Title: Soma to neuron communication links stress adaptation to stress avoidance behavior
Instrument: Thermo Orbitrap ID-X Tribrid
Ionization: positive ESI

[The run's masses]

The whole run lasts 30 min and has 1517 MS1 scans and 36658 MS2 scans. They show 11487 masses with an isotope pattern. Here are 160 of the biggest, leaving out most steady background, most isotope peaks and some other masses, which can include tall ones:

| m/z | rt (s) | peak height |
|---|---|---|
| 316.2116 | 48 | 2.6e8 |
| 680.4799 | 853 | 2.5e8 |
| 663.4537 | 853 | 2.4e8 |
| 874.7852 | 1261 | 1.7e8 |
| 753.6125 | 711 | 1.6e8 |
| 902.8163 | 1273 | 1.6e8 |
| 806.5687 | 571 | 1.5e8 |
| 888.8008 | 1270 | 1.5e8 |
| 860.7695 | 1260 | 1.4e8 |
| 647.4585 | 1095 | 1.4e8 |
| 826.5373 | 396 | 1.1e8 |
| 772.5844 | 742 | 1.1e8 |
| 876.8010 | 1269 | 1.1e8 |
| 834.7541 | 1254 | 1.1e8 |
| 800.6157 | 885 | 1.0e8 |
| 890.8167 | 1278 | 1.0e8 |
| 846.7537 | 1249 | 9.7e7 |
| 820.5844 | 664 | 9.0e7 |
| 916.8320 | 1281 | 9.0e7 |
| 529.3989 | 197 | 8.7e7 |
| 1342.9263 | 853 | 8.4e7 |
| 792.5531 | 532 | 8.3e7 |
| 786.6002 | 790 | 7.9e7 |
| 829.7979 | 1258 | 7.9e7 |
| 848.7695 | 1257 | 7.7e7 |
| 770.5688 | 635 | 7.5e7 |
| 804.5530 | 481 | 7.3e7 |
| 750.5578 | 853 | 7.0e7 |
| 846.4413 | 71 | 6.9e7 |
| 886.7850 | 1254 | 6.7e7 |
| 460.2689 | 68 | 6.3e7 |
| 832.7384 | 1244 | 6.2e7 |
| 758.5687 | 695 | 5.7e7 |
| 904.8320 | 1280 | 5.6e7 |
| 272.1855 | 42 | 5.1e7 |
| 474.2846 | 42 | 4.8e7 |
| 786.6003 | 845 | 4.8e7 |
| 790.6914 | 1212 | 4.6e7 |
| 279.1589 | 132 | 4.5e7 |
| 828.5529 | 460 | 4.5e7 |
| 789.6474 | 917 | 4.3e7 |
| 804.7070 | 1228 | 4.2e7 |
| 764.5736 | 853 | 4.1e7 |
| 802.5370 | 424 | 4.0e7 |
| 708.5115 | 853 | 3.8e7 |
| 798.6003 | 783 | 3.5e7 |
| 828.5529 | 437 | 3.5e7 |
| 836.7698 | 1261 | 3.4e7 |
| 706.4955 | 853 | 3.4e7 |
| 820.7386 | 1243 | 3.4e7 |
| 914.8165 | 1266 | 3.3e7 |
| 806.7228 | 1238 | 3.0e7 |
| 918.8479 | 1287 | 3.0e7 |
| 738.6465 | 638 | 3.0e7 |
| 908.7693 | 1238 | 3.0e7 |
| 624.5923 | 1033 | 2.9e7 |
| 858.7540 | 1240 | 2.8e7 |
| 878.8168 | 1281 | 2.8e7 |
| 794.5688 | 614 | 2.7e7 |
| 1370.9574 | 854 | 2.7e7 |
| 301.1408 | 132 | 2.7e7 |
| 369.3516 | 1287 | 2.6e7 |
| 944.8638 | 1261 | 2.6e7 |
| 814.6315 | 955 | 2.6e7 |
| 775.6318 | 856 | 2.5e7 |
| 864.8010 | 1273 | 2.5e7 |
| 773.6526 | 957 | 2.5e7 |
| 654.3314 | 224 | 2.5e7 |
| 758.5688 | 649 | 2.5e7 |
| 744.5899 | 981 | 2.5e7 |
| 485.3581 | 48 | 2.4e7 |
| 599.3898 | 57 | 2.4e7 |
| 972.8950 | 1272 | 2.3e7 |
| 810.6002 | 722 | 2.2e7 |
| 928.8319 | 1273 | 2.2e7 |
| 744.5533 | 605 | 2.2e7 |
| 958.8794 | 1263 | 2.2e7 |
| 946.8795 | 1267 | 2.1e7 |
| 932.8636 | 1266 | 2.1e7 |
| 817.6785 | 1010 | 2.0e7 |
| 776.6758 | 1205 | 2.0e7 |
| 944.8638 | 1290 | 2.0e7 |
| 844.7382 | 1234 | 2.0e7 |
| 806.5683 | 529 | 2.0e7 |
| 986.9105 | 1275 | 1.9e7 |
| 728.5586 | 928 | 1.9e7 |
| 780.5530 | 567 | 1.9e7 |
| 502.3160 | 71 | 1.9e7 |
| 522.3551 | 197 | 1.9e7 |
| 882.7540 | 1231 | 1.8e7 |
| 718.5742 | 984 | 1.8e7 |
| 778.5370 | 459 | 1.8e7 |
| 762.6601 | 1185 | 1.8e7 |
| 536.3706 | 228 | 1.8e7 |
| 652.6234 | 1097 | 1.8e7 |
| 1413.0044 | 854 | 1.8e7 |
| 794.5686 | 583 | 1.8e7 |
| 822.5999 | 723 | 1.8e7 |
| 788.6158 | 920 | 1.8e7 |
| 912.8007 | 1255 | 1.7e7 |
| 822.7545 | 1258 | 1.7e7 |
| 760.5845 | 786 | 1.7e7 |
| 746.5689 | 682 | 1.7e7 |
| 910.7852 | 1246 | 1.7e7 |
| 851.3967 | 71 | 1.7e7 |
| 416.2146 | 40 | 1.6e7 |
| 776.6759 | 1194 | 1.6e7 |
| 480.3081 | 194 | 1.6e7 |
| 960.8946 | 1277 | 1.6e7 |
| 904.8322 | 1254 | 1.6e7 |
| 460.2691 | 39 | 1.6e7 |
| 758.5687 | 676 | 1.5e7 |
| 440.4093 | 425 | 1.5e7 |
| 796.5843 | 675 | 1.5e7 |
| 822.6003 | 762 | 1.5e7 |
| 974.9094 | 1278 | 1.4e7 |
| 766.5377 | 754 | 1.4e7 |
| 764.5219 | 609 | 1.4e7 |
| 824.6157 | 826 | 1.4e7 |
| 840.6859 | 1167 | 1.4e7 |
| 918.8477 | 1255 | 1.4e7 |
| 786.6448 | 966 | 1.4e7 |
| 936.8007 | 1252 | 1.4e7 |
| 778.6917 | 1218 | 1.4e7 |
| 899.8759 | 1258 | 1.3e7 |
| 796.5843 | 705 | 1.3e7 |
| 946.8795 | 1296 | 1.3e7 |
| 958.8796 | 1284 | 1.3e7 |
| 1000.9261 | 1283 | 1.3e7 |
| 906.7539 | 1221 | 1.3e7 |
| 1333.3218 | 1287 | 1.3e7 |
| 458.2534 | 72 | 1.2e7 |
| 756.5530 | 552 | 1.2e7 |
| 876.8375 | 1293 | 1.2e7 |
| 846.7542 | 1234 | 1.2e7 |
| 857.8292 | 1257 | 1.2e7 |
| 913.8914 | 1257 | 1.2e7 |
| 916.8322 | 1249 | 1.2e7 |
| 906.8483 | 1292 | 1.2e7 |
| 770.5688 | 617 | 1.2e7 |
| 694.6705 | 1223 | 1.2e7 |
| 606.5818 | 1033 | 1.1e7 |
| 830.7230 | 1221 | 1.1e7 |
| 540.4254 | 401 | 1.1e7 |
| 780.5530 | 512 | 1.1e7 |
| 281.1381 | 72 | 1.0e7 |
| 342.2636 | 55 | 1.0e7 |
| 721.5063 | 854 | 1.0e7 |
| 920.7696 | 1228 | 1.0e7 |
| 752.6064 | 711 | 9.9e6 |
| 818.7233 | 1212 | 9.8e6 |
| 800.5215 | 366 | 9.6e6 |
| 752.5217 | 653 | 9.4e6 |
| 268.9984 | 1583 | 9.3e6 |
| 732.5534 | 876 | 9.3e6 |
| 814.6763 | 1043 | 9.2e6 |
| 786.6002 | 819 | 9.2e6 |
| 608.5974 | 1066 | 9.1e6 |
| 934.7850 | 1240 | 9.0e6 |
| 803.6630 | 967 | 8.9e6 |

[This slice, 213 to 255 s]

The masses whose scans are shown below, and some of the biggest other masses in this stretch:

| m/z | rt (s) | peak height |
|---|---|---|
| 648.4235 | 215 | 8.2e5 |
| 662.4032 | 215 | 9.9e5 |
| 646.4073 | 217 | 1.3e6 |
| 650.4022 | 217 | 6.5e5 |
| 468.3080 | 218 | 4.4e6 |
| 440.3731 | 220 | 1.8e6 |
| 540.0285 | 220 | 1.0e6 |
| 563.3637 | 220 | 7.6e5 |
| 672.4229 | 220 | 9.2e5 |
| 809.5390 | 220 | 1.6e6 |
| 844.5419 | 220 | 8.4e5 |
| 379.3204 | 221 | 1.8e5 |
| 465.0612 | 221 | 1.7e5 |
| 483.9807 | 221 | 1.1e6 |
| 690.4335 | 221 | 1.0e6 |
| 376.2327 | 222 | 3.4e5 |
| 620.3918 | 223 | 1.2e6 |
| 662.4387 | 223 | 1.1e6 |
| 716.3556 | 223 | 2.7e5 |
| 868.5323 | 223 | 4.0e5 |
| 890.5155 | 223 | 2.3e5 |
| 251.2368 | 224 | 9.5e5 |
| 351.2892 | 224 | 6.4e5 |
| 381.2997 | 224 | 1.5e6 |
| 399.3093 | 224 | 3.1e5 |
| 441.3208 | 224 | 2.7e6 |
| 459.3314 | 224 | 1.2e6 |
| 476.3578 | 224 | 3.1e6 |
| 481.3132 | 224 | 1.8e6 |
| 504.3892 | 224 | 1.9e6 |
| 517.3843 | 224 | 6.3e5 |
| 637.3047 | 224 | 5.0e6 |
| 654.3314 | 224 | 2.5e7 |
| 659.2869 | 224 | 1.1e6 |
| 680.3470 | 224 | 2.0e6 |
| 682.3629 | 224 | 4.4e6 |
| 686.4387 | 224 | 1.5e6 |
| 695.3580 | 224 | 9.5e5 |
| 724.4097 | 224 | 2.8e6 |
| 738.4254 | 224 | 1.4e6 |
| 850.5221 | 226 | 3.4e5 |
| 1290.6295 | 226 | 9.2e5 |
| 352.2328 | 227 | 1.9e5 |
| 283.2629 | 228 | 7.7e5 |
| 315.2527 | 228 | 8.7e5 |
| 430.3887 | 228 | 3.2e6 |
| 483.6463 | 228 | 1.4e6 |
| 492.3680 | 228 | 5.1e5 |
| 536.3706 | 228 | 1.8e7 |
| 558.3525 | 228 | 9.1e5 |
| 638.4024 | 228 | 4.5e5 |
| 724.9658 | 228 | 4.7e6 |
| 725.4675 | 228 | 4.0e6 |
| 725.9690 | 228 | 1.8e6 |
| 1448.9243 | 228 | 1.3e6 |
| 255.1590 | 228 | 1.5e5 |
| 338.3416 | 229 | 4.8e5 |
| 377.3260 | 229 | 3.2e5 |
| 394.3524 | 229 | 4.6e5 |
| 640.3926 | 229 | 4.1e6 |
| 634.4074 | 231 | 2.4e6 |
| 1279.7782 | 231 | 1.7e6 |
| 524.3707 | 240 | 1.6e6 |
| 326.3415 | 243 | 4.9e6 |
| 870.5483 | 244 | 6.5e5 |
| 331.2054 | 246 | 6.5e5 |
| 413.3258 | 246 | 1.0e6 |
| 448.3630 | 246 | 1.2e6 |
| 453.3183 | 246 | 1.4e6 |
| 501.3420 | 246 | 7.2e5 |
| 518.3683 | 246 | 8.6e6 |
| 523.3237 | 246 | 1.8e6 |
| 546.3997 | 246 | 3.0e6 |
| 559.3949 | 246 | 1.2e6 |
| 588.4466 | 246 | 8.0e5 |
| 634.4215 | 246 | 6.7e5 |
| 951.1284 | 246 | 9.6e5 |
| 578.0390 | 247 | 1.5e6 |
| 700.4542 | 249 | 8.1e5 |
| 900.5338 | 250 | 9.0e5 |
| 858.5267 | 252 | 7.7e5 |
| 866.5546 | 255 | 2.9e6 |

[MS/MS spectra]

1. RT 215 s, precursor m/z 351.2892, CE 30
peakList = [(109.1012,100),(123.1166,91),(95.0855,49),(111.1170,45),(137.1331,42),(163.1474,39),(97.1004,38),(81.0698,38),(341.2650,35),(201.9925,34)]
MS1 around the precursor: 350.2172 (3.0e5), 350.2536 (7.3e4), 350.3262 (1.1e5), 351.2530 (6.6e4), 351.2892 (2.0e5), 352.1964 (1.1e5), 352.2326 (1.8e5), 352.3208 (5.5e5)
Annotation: The ion is C22H39O3+. Confidence 0.99.
Structure candidates for C22H38O3 [M+H]+, most likely first:
3-[(E)-octadec-1-enyl]oxolane-2,5-dione, CCCCCCCCCCCCCCCCC=CC1CC(=O)OC1=O, p=13%
CC(=O)OCCC(C)CCC1C(C)=CC(O)C2C(C)(C)CCCC12C, p=5%
something else, p=82%
Peak formulas, by exact mass:
81.0698 C6H9+
95.0855 C7H11+
97.1004 C7H13+
109.1012 C8H13+
111.1170 C8H15+
123.1166 C9H15+
137.1331 C10H17+
163.1474 C12H19+

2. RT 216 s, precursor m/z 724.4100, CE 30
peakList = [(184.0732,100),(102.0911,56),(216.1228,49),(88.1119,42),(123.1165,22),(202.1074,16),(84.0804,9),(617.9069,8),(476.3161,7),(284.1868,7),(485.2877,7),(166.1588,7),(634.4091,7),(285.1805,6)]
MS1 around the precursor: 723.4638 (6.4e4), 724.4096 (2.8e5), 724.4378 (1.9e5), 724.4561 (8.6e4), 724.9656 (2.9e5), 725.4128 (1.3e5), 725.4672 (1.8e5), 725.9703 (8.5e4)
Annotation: Low-mass fragments fit 166.1588 C11H20N+, 123.1165 C9H15+, 102.0911 C5H12NO+, 88.1119 C5H14N+, 84.0804 C5H10N+. The spectrum may be mixed.

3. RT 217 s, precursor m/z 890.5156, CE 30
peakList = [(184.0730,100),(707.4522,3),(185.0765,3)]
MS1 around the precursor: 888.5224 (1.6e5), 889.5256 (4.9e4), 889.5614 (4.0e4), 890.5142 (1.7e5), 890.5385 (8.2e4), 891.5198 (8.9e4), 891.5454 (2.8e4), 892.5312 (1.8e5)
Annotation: Best ion formula, uncertain: C46H78NNaO12P+. This ion alone may not settle the call. Confidence 0.59.

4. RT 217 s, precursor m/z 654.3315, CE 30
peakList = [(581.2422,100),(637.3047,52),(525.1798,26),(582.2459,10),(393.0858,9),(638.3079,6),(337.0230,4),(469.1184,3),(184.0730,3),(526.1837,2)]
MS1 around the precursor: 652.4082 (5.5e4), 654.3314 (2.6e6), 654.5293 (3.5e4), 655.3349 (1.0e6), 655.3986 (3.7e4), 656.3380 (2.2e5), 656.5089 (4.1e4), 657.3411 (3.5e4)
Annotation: [M+NH4]+ of C33H50O8P2; a weak lead is CC(C)(C)c1ccc(OP2(=O)OCC3(CO2)COP(=O)(Oc2ccc(C(C)(C)C)cc2C(C)(C)C)OC3)c(C(C)(C)C)c1 or something close to it. A better scan would help confirm this. Confidence 0.51.
Structure candidates for C33H50O8P2 [M+NH4]+, most likely first:
CC(C)(C)c1ccc(OP2(=O)OCC3(CO2)COP(=O)(Oc2ccc(C(C)(C)C)cc2C(C)(C)C)OC3)c(C(C)(C)C)c1, p=36%
CC(C)(C)c1cccc(C(C)(C)C)c1OP1(=O)OCC2(CO1)COP(=O)(Oc1c(C(C)(C)C)cccc1C(C)(C)C)OC2 (in silico), p=5%
something else, p=59%
Peak formulas, by exact mass:
337.0230 C11H15O8P2+
393.0858 C15H23O8P2+
525.1798 C25H35O8P2+
581.2422 C29H43O8P2+
637.3047 C33H51O8P2+

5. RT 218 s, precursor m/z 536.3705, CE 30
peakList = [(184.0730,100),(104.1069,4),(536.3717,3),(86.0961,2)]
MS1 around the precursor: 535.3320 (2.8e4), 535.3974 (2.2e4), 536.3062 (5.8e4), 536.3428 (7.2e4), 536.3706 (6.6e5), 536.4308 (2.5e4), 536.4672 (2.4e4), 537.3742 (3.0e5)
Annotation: LPC 19:1, C27H54NO7P, [M+H]+; lysophosphatidylcholine by its class-specific fragments. Double-bond position and branching are not determined.
Peak formulas, by exact mass:
104.1069 C5H14NO+
184.0730 C5H15NO4P+
536.3717 precursor

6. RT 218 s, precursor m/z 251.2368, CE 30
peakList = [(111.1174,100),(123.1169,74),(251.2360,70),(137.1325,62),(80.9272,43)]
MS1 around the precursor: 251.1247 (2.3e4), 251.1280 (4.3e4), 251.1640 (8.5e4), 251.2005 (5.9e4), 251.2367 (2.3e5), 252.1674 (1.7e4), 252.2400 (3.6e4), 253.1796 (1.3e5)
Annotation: The ion is C17H31O+. Confidence 0.98.
Structure candidates for C17H30O [M+H]+, most likely first:
CC(=O)C(C)C1(C)CCC2(C)C(C)CCC2(C)C1, p=18%
CC1CC(CC2C3CCC(C3)C2(C)C)CCC1O, p=13%
COCC1CC(C)C23CCC(C)C(C2)C(C)(C)C13, p=13%
something else, p=56%
Peak formulas, by exact mass:
111.1174 C8H15+
123.1169 C9H15+
137.1325 C10H17+
251.2360 precursor

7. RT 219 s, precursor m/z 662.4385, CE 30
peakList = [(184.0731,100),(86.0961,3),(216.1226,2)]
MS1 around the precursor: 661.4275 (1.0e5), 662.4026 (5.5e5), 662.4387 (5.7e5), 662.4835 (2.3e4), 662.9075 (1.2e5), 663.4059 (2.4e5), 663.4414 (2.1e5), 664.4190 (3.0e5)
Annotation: Probably PS O-28:2, C34H64NO9P, as [M+H]+. Confidence 0.74. The spectrum may be mixed.
Peak formulas, by exact mass:
184.0731 C5H15NO4P+

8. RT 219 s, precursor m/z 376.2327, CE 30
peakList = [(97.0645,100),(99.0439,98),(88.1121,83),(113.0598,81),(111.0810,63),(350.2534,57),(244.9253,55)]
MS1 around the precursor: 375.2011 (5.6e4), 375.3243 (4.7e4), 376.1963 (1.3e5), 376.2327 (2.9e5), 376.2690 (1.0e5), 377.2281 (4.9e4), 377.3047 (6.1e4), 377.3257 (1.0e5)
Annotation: Best ion formula, uncertain: C18H34NO7+. A better scan would help confirm this. Confidence 0.70.
Peak formulas, by exact mass:
88.1121 C5H14N+
97.0645 C6H9O+
99.0439 C5H7O2+
111.0810 C7H11O+
113.0598 C6H9O2+

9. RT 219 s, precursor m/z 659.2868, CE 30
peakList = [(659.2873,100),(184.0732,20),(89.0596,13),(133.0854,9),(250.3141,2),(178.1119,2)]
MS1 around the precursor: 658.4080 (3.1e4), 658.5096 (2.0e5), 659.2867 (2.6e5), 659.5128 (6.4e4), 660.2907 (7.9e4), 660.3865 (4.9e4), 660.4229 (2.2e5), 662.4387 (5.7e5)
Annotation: Appears at about the same time as scan 4, and the two masses fit one molecule, C33H50O8P2, as [M+NH4]+ there and [M+Na]+ here. Going by this scan only: Low-mass fragments fit 133.0854 C6H13O3+, 89.0596 C4H9O2+. Possible markers: 133.0854 (polyethylene glycol unit), 89.0596 (polyethylene glycol unit). The spectrum may be mixed.

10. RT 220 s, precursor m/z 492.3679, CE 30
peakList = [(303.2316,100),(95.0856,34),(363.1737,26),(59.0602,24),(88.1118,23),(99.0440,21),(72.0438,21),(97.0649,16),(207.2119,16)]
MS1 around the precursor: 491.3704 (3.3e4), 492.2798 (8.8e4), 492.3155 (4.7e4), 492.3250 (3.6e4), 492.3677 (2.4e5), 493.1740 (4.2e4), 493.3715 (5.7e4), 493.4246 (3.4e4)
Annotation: Best ion formula, uncertain: C29H50NO5+. A better scan would help confirm this. Confidence 0.76.
Peak formulas, by exact mass:
72.0438 C3H6NO+
88.1118 C5H14N+
95.0856 C7H11+
97.0649 C6H9O+
99.0440 C5H7O2+
303.2316 C20H31O2+

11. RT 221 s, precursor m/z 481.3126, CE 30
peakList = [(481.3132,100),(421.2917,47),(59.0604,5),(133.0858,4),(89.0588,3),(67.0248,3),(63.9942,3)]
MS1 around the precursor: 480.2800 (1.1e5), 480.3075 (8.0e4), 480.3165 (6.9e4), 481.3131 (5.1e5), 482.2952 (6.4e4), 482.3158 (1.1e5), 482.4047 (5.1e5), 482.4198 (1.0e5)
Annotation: Ion C25H46NaO7+, likely [M+Na]+ of C25H46O7; structure open. Confidence 0.96.
Peak formulas, by exact mass:
421.2917 C23H42NaO5+
481.3132 precursor

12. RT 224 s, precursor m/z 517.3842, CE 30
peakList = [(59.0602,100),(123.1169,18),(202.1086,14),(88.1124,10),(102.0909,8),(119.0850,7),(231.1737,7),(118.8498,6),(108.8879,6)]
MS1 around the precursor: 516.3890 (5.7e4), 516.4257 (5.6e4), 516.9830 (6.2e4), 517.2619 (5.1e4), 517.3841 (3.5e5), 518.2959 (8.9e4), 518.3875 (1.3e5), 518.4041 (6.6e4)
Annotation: The ion is C27H53N2O7+. This ion alone may not settle the call. Confidence 0.96.
Peak formulas, by exact mass:
59.0602 C2H7N2+
88.1124 C5H14N+
102.0909 C5H12NO+
119.0850 C9H11+
123.1169 C9H15+
231.1737 C16H23O+

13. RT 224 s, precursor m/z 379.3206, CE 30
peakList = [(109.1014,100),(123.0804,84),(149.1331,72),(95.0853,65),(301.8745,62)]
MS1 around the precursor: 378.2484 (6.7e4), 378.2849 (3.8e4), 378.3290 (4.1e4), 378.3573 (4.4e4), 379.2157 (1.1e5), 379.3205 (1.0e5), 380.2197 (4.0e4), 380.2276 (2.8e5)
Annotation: The ion is C24H43O3+. Confidence 0.97.
Peak formulas, by exact mass:
95.0853 C7H11+
109.1014 C8H13+
123.0804 C8H11O+
149.1331 C11H17+

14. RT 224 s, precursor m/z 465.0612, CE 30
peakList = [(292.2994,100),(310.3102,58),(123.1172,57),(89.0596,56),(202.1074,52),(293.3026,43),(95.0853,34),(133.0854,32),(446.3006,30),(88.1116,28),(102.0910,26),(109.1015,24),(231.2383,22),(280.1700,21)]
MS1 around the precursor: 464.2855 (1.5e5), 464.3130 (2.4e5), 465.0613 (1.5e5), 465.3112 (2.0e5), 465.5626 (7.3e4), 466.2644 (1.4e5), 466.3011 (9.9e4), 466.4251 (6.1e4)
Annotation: Low-mass fragments fit 133.0854 C6H13O3+, 102.0910 C5H12NO+, 95.0853 C7H11+, 89.0596 C4H9O2+, 88.1116 C5H14N+. Possible markers: 133.0854 (polyethylene glycol unit), 89.0596 (polyethylene glycol unit). The spectrum may be mixed.

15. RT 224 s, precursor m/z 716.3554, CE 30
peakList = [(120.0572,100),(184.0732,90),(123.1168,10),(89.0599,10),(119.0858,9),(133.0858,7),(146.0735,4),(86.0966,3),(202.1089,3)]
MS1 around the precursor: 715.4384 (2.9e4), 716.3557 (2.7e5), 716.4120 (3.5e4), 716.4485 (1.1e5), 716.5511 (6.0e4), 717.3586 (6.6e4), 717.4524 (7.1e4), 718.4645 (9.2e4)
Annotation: Low-mass fragments fit 133.0858 C6H13O3+, 123.1168 C9H15+, 119.0858 C9H11+, 89.0599 C4H9O2+.

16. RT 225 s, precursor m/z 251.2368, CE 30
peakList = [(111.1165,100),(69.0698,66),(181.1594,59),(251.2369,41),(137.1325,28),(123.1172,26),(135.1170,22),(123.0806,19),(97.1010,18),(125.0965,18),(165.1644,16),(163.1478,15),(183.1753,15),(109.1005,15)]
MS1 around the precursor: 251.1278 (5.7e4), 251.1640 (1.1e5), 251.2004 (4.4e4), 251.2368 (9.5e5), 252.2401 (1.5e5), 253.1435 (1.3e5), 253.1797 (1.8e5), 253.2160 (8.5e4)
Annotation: The ion is C17H31O+. Confidence 0.96.
Peak formulas, by exact mass:
69.0698 C5H9+
97.1010 C7H13+
109.1005 C8H13+
111.1165 C8H15+
123.0806 C8H11O+
123.1172 C9H15+
125.0965 C8H13O+
135.1170 C10H15+
137.1325 C10H17+
163.1478 C12H19+
165.1644 C12H21+
251.2369 precursor

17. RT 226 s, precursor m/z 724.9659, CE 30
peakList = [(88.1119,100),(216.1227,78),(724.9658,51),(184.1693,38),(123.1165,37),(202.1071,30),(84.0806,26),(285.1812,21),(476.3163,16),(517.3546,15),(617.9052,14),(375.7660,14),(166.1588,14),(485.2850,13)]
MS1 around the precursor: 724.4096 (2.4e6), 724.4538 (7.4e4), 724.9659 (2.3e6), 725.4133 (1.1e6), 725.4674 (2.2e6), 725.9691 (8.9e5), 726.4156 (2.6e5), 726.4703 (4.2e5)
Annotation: Likely multiply charged ion. This ion alone may not settle the call. Confidence 0.90. The spectrum may be mixed.

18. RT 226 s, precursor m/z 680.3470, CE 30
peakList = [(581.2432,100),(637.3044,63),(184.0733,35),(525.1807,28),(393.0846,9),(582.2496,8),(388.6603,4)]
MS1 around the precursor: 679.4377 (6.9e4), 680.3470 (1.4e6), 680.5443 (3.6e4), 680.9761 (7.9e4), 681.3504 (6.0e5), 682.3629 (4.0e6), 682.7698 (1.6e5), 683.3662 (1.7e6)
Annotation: Candidate ion formulas, none certain: C35H56NO8P2+ 0.59. The first would be C35H55NO8P2 as [M+H]+. Under C35H56NO8P2+: peaks explained: 637.3044 C33H51O8P2+, 581.2432 C29H43O8P2+, 525.1807 C25H35O8P2+, 393.0846 C15H23O8P2+, 184.0733 C5H15NO4P+.

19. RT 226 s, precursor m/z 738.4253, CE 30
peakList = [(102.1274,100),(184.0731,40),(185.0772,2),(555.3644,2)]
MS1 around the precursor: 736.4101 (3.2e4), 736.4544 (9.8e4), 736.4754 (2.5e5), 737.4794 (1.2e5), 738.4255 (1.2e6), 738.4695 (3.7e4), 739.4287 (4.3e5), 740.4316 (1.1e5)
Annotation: Formula C38H53F2N9O4 ([M+H]+), rings plus double bonds: 16. No structure assigned.
Peak formulas, by exact mass:
102.1274 C6H16N+

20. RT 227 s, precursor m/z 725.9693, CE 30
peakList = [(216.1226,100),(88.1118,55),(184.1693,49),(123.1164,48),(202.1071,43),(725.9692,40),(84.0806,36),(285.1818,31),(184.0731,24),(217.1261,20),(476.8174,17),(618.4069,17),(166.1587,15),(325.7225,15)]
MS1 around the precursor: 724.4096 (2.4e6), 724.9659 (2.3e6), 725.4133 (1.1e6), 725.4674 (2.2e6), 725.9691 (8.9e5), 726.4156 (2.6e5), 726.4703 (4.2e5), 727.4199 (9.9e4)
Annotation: Low-mass fragments fit 166.1587 C11H20N+, 123.1164 C9H15+, 88.1118 C5H14N+, 84.0806 C5H10N+. Possible markers: 84.0806 (lysine or pipecolate immonium). The spectrum may be mixed.

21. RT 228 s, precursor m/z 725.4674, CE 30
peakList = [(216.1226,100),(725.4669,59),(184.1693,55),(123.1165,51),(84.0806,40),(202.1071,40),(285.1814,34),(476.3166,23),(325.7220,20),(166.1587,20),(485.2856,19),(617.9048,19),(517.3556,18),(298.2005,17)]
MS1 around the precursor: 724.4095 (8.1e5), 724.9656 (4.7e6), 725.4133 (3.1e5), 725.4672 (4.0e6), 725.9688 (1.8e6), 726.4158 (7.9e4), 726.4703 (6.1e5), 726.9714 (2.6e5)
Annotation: Low-mass fragments fit 166.1587 C11H20N+, 123.1165 C9H15+, 84.0806 C5H10N+. Possible markers: 84.0806 (lysine or pipecolate immonium). The spectrum may be mixed.

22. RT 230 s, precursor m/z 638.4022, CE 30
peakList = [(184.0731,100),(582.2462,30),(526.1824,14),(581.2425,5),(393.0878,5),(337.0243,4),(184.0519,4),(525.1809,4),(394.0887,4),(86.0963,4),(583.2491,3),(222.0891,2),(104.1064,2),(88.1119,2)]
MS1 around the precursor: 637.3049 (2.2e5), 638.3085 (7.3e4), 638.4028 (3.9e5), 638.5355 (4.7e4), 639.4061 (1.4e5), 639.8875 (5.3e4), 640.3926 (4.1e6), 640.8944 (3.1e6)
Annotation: The ion is C31H61NO10P+. This ion alone may not settle the call. Confidence 0.92.
Peak formulas, by exact mass:
184.0731 C5H15NO4P+

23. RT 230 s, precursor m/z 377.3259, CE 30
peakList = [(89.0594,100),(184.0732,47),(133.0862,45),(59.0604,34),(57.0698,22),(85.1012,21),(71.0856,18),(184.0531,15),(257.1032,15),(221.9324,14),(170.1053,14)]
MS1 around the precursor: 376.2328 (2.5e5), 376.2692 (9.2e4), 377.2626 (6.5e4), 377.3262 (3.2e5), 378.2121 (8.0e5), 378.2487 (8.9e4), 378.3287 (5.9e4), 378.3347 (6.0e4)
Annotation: Low-mass fragments fit 89.0594 C4H9O2+, 85.1012 C6H13+, 71.0856 C5H11+, 59.0604 C2H7N2+, 57.0698 C4H9+. Possible markers: 89.0594 (polyethylene glycol unit).

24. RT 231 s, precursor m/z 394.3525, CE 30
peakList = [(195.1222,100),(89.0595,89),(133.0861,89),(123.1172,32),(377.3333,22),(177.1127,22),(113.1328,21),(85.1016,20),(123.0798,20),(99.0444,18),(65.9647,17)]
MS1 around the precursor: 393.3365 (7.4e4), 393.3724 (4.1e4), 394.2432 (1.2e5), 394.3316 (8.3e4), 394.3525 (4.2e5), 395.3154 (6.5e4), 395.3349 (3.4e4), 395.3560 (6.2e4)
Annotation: Ion C21H48NO5+, likely [M+NH4]+ of C21H44O5; structure open. Confidence 0.93. Class: Organooxygen compounds.
Structure candidates for C21H44O5 [M+NH4]+, most likely first:
2-[2-[2-(2-tridecoxyethoxy)ethoxy]ethoxy]ethanol, CCCCCCCCCCCCCOCCOCCOCCOCCO, p=13%
2-[2-[2-(2-tridecan-7-yloxyethoxy)ethoxy]ethoxy]ethanol, CCCCCCC(CCCCCC)OCCOCCOCCOCCO, p=6%
CCCCCCCCCCCC(C)OCCOCCOCCOCCO (in silico), p=4%
something else, p=77%
Peak formulas, by exact mass:
85.1016 C6H13+
99.0444 C5H7O2+
113.1328 C8H17+
123.0798 C8H11O+
123.1172 C9H15+
195.1222 C8H19O5+

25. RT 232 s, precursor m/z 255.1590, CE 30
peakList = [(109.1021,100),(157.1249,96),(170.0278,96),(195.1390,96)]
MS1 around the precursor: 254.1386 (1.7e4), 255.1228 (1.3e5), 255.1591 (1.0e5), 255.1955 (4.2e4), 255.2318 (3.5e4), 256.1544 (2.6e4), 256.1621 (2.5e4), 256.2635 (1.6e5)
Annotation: Best ion formula, uncertain: C14H23O4+. A better scan would help confirm this. The spectrum may be mixed.

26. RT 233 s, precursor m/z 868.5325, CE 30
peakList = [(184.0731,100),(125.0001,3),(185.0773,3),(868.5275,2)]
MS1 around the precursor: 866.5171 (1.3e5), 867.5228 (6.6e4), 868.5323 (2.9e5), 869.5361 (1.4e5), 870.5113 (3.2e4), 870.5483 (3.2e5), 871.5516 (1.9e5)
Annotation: Best ion formula, uncertain: C46H79NO12P+. Confidence 0.69.
Peak formulas, by exact mass:
184.0731 C5H15NO4P+
868.5275 precursor

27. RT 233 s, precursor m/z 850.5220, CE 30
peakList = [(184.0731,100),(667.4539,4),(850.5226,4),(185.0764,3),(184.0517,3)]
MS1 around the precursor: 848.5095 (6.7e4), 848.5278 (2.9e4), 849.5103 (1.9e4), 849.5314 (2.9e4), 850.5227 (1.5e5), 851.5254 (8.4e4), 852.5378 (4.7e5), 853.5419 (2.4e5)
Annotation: Best ion formula, uncertain: C46H77NO11P+. Confidence 0.82.
Peak formulas, by exact mass:
184.0731 C5H15NO4P+
850.5226 precursor

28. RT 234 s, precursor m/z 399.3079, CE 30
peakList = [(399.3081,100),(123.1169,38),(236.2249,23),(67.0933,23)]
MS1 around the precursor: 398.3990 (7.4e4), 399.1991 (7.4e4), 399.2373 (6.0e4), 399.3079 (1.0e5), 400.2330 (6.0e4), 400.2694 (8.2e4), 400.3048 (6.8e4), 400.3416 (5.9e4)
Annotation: Best ion formula, uncertain: C21H44NaO5+. This ion alone may not settle the call. The spectrum may be mixed.

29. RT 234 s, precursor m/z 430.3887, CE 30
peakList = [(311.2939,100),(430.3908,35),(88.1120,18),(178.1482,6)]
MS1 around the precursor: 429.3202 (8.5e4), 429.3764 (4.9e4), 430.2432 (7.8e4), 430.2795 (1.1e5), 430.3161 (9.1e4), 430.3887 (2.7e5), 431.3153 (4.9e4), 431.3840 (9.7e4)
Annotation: Best ion formula, uncertain: C25H52NO4+. A better scan would help confirm this. Confidence 0.83. The spectrum may be mixed.
Peak formulas, by exact mass:
88.1120 C5H14N+
311.2939 C20H39O2+
430.3908 precursor

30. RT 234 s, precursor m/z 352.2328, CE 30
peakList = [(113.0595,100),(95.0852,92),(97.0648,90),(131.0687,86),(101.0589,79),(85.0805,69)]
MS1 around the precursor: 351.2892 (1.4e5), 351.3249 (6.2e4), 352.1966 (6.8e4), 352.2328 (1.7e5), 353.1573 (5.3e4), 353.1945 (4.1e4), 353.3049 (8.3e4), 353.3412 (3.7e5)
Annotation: Ion C16H34NO7+, likely [M+NH4]+ of C16H30O7; structure open. Confidence 0.83. The spectrum may be mixed.
Peak formulas, by exact mass:
95.0852 C7H11+
97.0648 C6H9O+
101.0589 C5H9O2+
113.0595 C6H9O2+

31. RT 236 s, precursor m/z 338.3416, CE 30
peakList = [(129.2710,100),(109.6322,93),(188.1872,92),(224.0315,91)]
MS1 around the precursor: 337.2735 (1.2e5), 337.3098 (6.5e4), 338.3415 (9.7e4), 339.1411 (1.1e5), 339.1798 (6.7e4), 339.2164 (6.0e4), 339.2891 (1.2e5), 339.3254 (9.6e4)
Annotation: The ion is C22H44NO+. A better scan would help confirm this. Some main peaks are unassigned, so the spectrum may be mixed. The spectrum may be mixed.

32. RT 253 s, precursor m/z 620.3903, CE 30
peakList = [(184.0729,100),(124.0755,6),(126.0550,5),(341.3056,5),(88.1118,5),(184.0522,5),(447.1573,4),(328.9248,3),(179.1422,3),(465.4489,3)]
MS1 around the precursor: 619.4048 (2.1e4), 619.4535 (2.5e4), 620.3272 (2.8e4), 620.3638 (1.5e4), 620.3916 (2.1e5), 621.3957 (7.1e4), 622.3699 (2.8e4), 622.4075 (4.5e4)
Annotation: The ion is C31H59NO9P+. Confidence 0.98. Class: Glycerophospholipids.
Peak formulas, by exact mass:
88.1118 C5H14N+
124.0755 C7H10NO+
126.0550 C6H8NO2+
184.0729 C5H15NO4P+

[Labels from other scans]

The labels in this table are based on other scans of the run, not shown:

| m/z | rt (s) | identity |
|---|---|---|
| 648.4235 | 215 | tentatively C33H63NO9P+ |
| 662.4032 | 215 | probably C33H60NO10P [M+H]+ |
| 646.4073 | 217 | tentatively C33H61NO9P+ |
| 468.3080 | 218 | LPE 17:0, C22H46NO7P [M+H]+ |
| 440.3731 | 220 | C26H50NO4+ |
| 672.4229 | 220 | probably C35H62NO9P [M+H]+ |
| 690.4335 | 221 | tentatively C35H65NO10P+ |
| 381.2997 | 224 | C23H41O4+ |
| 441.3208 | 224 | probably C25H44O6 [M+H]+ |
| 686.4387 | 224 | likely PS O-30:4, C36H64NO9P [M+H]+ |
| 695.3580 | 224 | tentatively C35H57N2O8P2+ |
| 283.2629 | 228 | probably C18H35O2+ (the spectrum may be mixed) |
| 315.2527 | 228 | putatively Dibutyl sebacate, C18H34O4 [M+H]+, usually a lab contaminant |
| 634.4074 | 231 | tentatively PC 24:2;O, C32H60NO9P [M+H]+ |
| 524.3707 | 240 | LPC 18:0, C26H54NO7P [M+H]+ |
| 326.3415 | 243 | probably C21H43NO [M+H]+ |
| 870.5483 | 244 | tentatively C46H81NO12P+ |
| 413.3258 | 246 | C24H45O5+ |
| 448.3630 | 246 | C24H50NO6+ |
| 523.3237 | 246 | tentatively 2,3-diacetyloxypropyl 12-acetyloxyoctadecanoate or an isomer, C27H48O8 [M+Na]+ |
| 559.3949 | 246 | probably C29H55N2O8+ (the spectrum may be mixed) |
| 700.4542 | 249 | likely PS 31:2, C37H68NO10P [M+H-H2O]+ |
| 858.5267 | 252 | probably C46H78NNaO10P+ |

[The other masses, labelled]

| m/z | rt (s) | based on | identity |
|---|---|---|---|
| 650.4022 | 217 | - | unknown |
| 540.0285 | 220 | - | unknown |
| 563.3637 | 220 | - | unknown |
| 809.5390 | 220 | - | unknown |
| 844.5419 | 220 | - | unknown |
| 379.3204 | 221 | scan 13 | C24H43O3+ |
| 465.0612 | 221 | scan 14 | unknown |
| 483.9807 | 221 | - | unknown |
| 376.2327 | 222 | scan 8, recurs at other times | tentatively C18H34NO7+ (perhaps background, or a peak's tail) |
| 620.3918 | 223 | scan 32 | C31H59NO9P+ |
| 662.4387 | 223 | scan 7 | likely PS O-28:2, C34H64NO9P [M+H]+ (the spectrum may be mixed) |
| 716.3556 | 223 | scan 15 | unknown |
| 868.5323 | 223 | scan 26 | tentatively C46H79NO12P+ |
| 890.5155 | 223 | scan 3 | tentatively C46H78NNaO12P+ |
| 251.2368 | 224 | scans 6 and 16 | C17H31O+ |
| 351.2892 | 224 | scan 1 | C22H39O3+ |
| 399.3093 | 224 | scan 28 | tentatively C21H44NaO5+ (the spectrum may be mixed) |
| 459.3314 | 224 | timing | probably [M+H]+ of the molecule that gives 481.3132 (C25H46O7) |
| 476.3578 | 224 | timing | probably [M+NH4]+ of the molecule that gives 481.3132 (C25H46O7) |
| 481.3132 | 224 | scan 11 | probably C25H46O7 [M+Na]+ |
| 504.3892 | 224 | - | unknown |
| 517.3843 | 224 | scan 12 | probably C27H53N2O7+ |
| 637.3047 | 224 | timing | probably [M+H]+ of the molecule that gives 654.3314 (C33H50O8P2), usually a lab contaminant |
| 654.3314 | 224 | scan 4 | tentatively CC(C)(C)c1ccc(OP2(=O)OCC3(CO2)COP(=O)(Oc2ccc(C(C)(C)C)cc2C(C)(C)C)OC3)c(C(C)(C)C)c1 or an isomer, C33H50O8P2 [M+NH4]+, usually a lab contaminant |
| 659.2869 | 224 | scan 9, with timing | probably [M+Na]+ of the molecule that gives 654.3314 (C33H50O8P2), usually a lab contaminant |
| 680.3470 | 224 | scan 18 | unknown |
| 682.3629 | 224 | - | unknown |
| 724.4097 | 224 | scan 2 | unknown |
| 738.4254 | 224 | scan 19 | probably C38H53F2N9O4 [M+H]+ |
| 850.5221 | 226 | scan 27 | tentatively C46H77NO11P+ |
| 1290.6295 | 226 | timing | probably [2M+NH4]+ of the molecule that gives 654.3314 (C33H50O8P2), usually a lab contaminant |
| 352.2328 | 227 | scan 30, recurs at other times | probably C16H30O7 [M+NH4]+ (the spectrum may be mixed) (perhaps background, or a peak's tail) |
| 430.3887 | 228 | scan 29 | tentatively C25H52NO4+ (the spectrum may be mixed) |
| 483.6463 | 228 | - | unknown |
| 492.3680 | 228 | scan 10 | tentatively C29H50NO5+ |
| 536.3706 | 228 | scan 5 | LPC 19:1, C27H54NO7P [M+H]+ |
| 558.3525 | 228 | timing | probably [M+Na]+ of the molecule that gives 536.3706 (LPC 19:1) |
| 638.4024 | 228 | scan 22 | probably C31H61NO10P+ |
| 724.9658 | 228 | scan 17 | probably a multiply charged ion |
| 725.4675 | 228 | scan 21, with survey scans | probably an isotope peak of 724.9658 |
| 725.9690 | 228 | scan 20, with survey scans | probably an isotope peak of 724.9658 |
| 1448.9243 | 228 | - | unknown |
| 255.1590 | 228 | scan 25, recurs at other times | tentatively C14H23O4+ (the spectrum may be mixed) (perhaps background, or a peak's tail) |
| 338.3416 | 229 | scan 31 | probably C22H44NO+ (the spectrum may be mixed) |
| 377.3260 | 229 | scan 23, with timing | probably [M+H]+ of the molecule that gives 394.3524 (C21H44O5) |
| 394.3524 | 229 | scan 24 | probably C21H44O5 [M+NH4]+ |
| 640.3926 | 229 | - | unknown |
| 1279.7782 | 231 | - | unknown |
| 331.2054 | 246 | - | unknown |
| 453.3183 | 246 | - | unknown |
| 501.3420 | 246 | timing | probably [M+H]+ of the molecule that gives 523.3237 (C27H48O8) |
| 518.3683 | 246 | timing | probably [M+NH4]+ of the molecule that gives 523.3237 (C27H48O8) |
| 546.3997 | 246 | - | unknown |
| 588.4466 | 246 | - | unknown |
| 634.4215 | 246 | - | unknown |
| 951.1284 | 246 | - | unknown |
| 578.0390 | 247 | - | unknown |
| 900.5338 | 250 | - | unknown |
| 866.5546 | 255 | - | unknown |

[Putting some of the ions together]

- At 224 s, 4 masses probably come from one molecule, tentatively CC(C)(C)c1ccc(OP2(=O)OCC3(CO2)COP(=O)(Oc2ccc(C(C)(C)C)cc2C(C)(C)C)OC3)c(C(C)(C)C)c1 or an isomer (C33H50O8P2), usually a lab contaminant: 654.3314 [M+NH4]+, 637.3047 [M+H]+, 659.2869 [M+Na]+ and 1290.6295 [2M+NH4]+.
- At 224 s, 3 masses probably come from one molecule, C25H46O7: 481.3132 [M+Na]+, 459.3314 [M+H]+ and 476.3578 [M+NH4]+.
- At 228 s, 2 masses probably come from one molecule, LPC 19:1 (C27H54NO7P): 536.3706 [M+H]+ and 558.3525 [M+Na]+.
- At 229 s, 2 masses probably come from one molecule, C21H44O5: 394.3524 [M+NH4]+ and 377.3260 [M+H]+.
- At 246 s, 3 masses probably come from one molecule, tentatively 2,3-diacetyloxypropyl 12-acetyloxyoctadecanoate or an isomer (C27H48O8): 523.3237 [M+Na]+, 501.3420 [M+H]+ and 518.3683 [M+NH4]+.